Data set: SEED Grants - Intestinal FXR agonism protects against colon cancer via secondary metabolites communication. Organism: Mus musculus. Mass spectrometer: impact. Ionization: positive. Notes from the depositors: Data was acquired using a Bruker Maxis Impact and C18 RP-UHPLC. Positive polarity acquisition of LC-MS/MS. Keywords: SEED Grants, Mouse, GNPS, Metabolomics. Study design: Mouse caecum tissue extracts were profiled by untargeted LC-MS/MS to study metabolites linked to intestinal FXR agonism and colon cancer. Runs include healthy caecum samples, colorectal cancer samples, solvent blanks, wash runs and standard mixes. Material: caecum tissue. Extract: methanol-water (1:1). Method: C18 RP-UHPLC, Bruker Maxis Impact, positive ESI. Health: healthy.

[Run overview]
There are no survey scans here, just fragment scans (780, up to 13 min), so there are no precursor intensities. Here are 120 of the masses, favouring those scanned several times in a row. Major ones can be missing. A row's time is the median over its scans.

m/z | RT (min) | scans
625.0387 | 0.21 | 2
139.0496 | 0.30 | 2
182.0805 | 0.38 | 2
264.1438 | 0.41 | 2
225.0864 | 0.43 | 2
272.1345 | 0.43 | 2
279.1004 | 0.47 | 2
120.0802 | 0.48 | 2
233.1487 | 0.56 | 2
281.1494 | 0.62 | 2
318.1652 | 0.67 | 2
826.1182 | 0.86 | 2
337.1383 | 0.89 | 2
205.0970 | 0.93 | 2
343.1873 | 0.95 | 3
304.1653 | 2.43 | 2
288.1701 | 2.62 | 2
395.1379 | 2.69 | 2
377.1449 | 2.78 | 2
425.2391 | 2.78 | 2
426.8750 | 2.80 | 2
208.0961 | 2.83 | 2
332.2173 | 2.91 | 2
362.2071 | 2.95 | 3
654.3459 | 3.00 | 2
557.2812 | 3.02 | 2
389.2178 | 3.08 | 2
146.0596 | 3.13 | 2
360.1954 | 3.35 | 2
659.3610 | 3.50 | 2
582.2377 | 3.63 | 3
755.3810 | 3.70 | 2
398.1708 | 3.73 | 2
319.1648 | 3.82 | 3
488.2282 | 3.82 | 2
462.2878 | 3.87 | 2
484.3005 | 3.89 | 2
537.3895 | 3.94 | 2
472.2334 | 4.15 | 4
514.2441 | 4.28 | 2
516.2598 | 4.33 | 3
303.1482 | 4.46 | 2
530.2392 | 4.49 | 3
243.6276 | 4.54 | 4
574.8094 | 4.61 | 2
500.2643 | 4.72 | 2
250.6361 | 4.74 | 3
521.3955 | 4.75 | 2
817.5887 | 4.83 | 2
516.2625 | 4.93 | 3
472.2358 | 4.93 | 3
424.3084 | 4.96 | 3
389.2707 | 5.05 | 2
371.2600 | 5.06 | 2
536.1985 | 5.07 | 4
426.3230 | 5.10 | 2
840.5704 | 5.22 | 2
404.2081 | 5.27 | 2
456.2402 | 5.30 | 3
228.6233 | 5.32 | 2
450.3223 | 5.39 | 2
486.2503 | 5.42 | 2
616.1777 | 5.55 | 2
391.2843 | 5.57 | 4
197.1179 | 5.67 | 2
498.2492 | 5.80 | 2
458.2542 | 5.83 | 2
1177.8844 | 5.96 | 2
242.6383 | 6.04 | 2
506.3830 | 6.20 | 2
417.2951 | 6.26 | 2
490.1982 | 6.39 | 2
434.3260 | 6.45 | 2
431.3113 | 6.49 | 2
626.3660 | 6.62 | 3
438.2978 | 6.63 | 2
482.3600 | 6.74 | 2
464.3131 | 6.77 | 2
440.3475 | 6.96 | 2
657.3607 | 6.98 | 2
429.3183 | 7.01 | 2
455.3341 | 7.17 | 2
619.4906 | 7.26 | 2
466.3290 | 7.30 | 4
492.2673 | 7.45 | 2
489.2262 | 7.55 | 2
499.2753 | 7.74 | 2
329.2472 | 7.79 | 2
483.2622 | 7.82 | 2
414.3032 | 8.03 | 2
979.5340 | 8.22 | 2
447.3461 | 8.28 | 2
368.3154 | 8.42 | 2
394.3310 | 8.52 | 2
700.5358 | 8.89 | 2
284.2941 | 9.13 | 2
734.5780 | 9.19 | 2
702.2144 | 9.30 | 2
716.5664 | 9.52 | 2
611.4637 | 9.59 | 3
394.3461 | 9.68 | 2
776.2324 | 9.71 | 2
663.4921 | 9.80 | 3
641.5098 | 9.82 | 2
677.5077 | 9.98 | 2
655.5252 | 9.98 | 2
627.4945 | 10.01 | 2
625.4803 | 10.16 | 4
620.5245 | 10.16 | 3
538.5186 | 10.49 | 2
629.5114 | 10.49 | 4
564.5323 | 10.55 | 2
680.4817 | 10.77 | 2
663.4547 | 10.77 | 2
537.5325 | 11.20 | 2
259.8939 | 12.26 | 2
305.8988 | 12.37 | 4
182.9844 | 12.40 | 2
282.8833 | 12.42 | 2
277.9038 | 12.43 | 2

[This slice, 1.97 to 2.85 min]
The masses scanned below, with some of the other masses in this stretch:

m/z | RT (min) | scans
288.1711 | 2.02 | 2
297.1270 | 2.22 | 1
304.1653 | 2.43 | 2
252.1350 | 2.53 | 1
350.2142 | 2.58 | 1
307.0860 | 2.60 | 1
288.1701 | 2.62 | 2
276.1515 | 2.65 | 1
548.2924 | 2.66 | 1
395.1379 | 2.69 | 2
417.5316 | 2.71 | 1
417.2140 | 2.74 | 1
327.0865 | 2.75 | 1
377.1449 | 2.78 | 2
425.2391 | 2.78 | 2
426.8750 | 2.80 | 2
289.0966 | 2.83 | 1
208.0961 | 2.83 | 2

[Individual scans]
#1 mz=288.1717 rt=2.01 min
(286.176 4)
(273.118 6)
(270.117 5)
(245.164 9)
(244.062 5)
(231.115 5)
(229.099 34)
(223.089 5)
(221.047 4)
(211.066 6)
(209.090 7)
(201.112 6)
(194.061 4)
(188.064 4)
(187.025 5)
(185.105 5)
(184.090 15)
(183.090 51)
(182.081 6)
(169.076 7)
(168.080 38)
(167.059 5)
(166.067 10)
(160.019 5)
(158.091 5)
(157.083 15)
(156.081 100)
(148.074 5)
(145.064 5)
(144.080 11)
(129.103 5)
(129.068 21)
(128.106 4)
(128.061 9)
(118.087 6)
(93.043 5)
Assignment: Best ion formula, uncertain: C16H22N3O2+.
Annotated peaks: 128.106 = C7H14NO+; 129.103 = C6H13N2O+; 144.080 = C10H10N+; 145.064 = C10H9O+; 148.074 = C9H10NO+; 156.081 = C11H10N+; 158.091 = C6H12N3O2+; 168.080 = C12H10N+; 169.076 = C11H9N2+; 183.090 = C12H11N2+; 245.164 = C15H21N2O+

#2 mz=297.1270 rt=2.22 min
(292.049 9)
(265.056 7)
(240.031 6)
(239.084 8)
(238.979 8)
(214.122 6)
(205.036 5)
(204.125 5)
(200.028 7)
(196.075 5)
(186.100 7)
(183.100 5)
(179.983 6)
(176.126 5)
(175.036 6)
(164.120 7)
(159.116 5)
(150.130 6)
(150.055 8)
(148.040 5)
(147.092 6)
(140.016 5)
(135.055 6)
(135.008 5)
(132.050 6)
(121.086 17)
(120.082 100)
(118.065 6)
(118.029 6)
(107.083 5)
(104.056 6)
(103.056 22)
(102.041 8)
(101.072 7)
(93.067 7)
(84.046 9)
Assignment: Best ion formula, uncertain: C14H21N2O3S+. This scan alone may not settle the call.

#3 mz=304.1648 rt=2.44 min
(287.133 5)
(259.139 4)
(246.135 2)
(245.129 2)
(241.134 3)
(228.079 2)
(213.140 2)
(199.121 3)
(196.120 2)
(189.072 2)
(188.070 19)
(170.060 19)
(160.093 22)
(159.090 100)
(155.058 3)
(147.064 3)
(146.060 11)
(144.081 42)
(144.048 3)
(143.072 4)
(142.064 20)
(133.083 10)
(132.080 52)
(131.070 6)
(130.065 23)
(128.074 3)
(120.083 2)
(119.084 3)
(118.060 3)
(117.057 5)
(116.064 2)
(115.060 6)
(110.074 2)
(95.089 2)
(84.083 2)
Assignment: Tentatively tryptophylvaline, CC(C)C(NC(=O)C(N)Cc1c[nH]c2ccccc12)C(=O)O or a related isomer (C16H21N3O3, [M+H]+). Likely class: Carboxylic acids and derivatives.
Annotated peaks: 130.065 = C9H8N+; 132.080 = C9H10N+; 142.064 = C10H8N+; 144.081 = C10H10N+; 146.060 = C9H8NO+; 159.090 = C10H11N2+; 170.060 = C11H8NO+; 188.070 = C11H10NO2+

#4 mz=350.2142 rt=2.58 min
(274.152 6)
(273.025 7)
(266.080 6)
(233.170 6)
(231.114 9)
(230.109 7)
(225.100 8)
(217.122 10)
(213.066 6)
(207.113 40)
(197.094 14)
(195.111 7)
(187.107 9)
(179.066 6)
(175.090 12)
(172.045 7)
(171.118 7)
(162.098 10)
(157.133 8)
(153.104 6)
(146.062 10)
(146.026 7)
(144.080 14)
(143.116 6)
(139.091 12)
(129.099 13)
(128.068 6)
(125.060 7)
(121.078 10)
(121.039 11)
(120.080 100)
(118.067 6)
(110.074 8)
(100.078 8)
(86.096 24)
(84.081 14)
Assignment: Low-mass fragments fit 144.080 C10H10N+, 125.060 C7H9O2+, 120.080 C8H10N+, 86.096 C5H12N+, 84.081 C5H10N+. Possible markers: 120.080 (phenylalanine immonium), 86.096 (leucine or isoleucine immonium). Formula: undetermined. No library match.

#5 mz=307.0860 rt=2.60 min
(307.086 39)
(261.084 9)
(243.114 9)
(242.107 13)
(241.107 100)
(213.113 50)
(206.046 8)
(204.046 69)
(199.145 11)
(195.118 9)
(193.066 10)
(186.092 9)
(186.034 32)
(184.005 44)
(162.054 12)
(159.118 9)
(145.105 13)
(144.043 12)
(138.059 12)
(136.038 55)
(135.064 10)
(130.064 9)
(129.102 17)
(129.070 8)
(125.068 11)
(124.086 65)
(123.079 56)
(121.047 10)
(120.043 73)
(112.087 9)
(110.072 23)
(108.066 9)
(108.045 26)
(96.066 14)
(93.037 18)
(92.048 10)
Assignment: Likely formula C13H14N4O3S ([M+H]+, ion C13H15N4O3S+). This scan alone may not settle the call.
Annotated peaks: 93.037 = C3H9OS+; 108.045 = C6H6NO+; 112.087 = C5H10N3+; 120.043 = C7H6NO+; 123.079 = C6H9N3+•; 124.086 = C6H10N3+; 129.070 = C10H9+; 130.064 = C9H8N+; 136.038 = C7H6NO2+; 144.043 = C9H6NO+; 162.054 = C9H8NO2+; 213.113 = C12H13N4+; 241.107 = C13H13N4O+; 307.086 = precursor
Possible structures for C13H14N4O3S [M+H]+ (probability): Cc1cc(C)nc(NS(=O)(=O)c2ccc(NC=O)cc2)n1 0.09; CC(=O)Nc1ccc(S(=O)(=O)Nc2nccc(C)n2)cc1 0.08; C=Nc1ccc(S(=O)(=O)Nc2nc(C)cc(C)n2)cc1O (in silico) 0.05; formylsulfamethin, Cc1cc(NS(=O)(=O)c2ccc(NC=O)cc2)nc(C)n1 0.03; not listed 0.75

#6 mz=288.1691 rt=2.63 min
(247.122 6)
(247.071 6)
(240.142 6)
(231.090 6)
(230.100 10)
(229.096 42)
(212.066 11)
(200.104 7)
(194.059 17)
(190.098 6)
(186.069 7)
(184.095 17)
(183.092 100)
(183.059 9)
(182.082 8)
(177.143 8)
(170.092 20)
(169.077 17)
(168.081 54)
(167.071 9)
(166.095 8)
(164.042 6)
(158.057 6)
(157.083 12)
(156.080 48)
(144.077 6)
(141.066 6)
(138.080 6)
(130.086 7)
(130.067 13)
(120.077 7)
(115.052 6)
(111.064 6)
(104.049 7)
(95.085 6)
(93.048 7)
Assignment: Likely formula C16H21N3O2 ([M+H]+, ion C16H22N3O2+). This scan alone may not settle the call.
Annotated peaks: 95.085 = C7H11+; 104.049 = C7H6N+; 120.077 = C3H10N3O2+; 130.086 = C6H12NO2+; 141.066 = C6H9N2O2+; 144.077 = C5H10N3O2+; 156.080 = C11H10N+; 168.081 = C12H10N+; 170.092 = C7H12N3O2+; 183.092 = C12H11N2+; 229.096 = C13H13N2O2+

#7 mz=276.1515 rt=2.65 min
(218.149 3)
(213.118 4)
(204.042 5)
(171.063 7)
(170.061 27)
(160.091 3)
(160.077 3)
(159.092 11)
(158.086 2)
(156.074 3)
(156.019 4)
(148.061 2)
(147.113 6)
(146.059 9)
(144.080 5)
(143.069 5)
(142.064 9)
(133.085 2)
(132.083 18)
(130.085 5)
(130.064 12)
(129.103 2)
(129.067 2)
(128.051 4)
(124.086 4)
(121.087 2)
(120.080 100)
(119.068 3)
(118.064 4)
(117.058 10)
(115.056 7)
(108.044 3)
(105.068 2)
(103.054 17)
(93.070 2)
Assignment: Low-mass fragments fit 142.064 C10H8N+, 120.080 C8H10N+, 103.054 C8H7+. Possible markers: 120.080 (phenylalanine immonium). Formula: undetermined. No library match.

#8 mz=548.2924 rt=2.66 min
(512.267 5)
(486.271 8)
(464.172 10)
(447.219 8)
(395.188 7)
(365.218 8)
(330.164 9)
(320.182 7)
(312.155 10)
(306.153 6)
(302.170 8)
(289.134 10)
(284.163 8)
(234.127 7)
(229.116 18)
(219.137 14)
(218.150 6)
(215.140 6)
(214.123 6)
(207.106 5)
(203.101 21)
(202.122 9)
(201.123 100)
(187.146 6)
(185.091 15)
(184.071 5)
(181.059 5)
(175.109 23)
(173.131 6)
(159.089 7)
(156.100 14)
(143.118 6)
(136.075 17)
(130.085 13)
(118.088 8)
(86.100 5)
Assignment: Likely formula C23H41N5O10 ([M+H]+, ion C23H42N5O10+). This scan alone may not settle the call.
Annotated peaks: 130.085 = C6H12NO2+; 136.075 = C8H10NO+; 143.118 = C7H15N2O+; 173.131 = C13H17+; 175.109 = C10H13N3+•; 181.059 = C8H9N2O3+; 184.071 = C7H10N3O3+; 185.091 = C8H13N2O3+; 187.146 = C14H19+; 201.123 = C9H17N2O3+; 202.122 = C13H16NO+; 203.101 = C8H15N2O4+; 214.123 = C14H16NO+; 218.150 = C9H20N3O3+; 219.137 = C14H19O2+; 234.127 = C17H16N+; 284.163 = C18H22NO2+; 302.170 = C13H24N3O5+; 306.153 = C13H24NO7+; 312.155 = C14H22N3O5+; 330.164 = C14H24N3O6+; 512.267 = C23H38N5O8+

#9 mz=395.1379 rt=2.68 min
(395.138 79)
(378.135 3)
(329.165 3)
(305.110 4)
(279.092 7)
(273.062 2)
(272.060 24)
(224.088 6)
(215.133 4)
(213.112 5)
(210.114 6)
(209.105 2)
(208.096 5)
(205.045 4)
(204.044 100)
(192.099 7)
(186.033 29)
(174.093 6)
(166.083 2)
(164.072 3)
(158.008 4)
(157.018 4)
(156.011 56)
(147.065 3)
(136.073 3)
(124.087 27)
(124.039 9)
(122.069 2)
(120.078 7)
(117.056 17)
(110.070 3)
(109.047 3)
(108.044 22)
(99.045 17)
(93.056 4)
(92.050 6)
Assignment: Likely formula C17H22N4O5S ([M+H]+, ion C17H23N4O5S+). Likely class: Benzene and substituted derivatives.
Annotated peaks: 92.050 = C6H6N+; 108.044 = C6H6NO+; 124.039 = C6H6NO2+; 124.087 = C6H10N3+; 156.011 = C6H6NO2S+; 174.093 = C8H16NOS+; 208.096 = C11H14NO3+; 272.060 = C14H12N2O2S+•; 395.138 = precursor
Possible structures for C17H22N4O5S [M+H]+ (probability): Cc1cc(C)nc(NS(=O)(=O)c2ccc(NC3CC(O)C(CO)O3)cc2)n1 (in silico) 0.17; not listed 0.83

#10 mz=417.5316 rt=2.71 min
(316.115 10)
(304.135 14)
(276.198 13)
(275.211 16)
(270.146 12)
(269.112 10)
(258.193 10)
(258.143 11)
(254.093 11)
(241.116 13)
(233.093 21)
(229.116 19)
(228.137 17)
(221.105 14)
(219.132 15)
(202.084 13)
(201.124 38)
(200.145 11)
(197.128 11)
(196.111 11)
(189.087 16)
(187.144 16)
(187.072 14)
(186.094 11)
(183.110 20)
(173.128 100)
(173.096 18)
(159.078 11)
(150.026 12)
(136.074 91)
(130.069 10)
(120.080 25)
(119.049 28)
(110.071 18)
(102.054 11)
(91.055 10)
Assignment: Low-mass fragments fit 120.080 C8H10N+, 102.054 C4H8NO2+, 91.055 C7H7+. Possible markers: 120.080 (phenylalanine immonium). Formula: undetermined. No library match.

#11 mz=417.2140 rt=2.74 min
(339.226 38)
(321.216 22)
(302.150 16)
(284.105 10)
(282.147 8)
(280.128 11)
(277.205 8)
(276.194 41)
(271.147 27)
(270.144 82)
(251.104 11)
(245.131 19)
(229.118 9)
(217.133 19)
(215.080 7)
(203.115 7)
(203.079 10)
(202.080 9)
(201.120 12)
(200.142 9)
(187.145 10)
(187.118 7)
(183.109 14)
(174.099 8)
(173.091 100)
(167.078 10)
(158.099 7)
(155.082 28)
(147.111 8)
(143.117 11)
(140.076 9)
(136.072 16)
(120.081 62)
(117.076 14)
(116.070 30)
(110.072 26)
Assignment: Best ion formula, uncertain: C21H29N4O5+.
Annotated peaks: 116.070 = C5H10NO2+; 120.081 = C8H10N+; 136.072 = C3H10N3O3+; 143.117 = C7H15N2O+; 147.111 = C6H15N2O2+; 155.082 = C7H11N2O2+; 173.091 = C7H13N2O3+; 183.109 = C4H15N4O4+; 187.118 = C7H15N4O2+; 200.142 = C14H18N+; 215.080 = C12H11N2O2+; 217.133 = C13H17N2O+; 229.118 = C10H17N2O4+; 245.131 = C19H17+; 270.144 = C12H20N3O4+; 276.194 = C17H26NO2+; 280.128 = C13H18N3O4+; 282.147 = C18H20NO2+; 321.216 = C18H29N2O3+
Possible structures for C21H28N4O5 [M+H]+ (probability): NC(Cc1ccccc1)C(=O)N1CCCC1C(=O)NCC(=O)N1CCCC1C(=O)O 0.23; O=C(O)CNC(=O)C1CCCN1C(=O)C(Cc1ccccc1)NC(=O)C1CCCN1 0.14; NC(Cc1ccccc1)C(=O)N1CCCC1C(=O)N1CCCC1C(=O)NCC(=O)O (in silico) 0.03; not listed 0.60

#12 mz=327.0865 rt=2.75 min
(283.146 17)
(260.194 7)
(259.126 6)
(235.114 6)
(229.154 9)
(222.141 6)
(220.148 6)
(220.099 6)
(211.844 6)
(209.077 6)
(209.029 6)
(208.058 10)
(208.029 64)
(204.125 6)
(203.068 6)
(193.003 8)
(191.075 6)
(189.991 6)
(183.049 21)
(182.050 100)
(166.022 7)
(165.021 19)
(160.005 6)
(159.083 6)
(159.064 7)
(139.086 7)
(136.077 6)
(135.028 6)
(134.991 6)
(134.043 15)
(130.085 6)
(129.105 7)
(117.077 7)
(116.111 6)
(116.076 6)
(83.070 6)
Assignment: Likely formula C11H14N6O4S ([M+H]+, ion C11H15N6O4S+). Likely class: Carboxylic acids and derivatives.
Annotated peaks: 139.086 = C7H11N2O+; 159.064 = C7H11O4+; 165.021 = C5H9O4S+; 182.050 = C6H8N5S+; 189.991 = C4H4N3O4S+; 208.058 = C8H8N4O3+•; 209.029 = C7H5N4O4+; 209.077 = C7H9N6O2+
Possible structures for C11H14N6O4S [M+H]+ (probability): CSc1nc(NC(=O)NC(C(=O)O)C(C)O)c2[nH]cnc2n1 0.44; not listed 0.56

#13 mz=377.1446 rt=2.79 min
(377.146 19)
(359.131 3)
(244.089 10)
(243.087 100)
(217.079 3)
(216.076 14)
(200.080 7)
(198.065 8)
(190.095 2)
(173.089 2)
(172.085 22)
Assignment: C17H20N4O6, seen as [M+H]+. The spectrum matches Riboflavin, Cc1cc2nc3c(=O)[nH]c(=O)nc-3n(CC(O)C(O)C(O)CO)c2cc1C (MSI level 2). Regioisomers cannot be ruled out by MS2. Compound class: Organoheterocyclic compounds > Pteridines and derivatives.
Annotated peaks: 172.085 = C10H10N3+; 198.065 = C11H8N3O+; 200.080 = C11H10N3O+; 216.076 = C11H10N3O2+; 377.146 = precursor

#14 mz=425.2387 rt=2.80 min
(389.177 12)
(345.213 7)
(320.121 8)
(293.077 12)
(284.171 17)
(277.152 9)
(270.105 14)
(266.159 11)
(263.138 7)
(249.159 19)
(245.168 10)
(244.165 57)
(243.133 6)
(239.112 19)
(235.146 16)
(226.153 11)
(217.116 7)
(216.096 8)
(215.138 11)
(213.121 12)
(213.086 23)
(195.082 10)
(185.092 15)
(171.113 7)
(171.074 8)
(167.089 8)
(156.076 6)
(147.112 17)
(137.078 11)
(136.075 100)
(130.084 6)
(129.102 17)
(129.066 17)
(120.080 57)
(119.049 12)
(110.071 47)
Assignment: Best ion formula, uncertain: C20H33N4O6+.
Annotated peaks: 110.071 = C5H8N3+; 119.049 = C8H7O+; 120.080 = C8H10N+; 129.066 = C5H9N2O2+; 129.102 = C6H13N2O+; 136.075 = C8H10NO+; 147.112 = C6H15N2O2+; 156.076 = C6H10N3O2+; 171.113 = C8H15N2O2+; 185.092 = C8H13N2O3+; 213.086 = C9H13N2O4+; 213.121 = C10H17N2O3+; 215.138 = C10H19N2O3+; 216.096 = C8H14N3O4+; 217.116 = C9H17N2O4+; 226.153 = C11H20N3O2+; 239.112 = C10H15N4O3+; 243.133 = C11H19N2O4+; 244.165 = C11H22N3O3+; 249.159 = C14H21N2O2+; 263.138 = C14H19N2O3+; 266.159 = C11H24NO6+; 277.152 = C15H21N2O3+; 284.171 = C14H24N2O4+•; 345.213 = C15H29N4O5+

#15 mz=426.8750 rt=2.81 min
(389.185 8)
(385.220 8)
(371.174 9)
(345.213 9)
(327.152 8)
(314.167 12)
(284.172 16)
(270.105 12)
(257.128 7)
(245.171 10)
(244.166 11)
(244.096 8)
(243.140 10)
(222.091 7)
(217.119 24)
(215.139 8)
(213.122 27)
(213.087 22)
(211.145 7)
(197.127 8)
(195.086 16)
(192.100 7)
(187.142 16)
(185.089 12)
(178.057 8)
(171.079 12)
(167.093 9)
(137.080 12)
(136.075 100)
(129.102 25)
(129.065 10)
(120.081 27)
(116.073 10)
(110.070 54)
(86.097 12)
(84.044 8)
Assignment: Low-mass fragments fit 129.102 C6H13N2O+, 129.065 C5H9N2O2+, 120.081 C8H10N+, 84.044 C4H6NO+. Possible markers: 120.081 (phenylalanine immonium). Formula: undetermined. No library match.

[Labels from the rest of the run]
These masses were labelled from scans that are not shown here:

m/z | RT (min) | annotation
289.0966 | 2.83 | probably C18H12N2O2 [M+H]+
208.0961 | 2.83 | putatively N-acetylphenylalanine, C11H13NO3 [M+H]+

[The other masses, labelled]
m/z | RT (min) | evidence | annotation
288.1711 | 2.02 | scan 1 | tentatively C16H22N3O2+
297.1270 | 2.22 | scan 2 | tentatively C14H21N2O3S+
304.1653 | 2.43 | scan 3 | tentatively tryptophylvaline or an isomer, C16H21N3O3 [M+H]+
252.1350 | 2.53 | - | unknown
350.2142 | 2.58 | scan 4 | unknown
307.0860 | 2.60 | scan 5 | probably C13H14N4O3S [M+H]+
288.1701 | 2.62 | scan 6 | probably C16H21N3O2 [M+H]+
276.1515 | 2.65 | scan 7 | unknown
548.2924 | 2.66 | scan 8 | probably C23H41N5O10 [M+H]+
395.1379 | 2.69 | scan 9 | probably C17H22N4O5S [M+H]+
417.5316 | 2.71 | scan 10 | unknown
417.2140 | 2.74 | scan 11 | tentatively C21H29N4O5+
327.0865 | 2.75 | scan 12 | probably C11H14N6O4S [M+H]+
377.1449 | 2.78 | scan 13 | putatively Riboflavin, C17H20N4O6 [M+H]+
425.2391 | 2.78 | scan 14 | tentatively C20H33N4O6+
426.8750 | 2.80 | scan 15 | unknown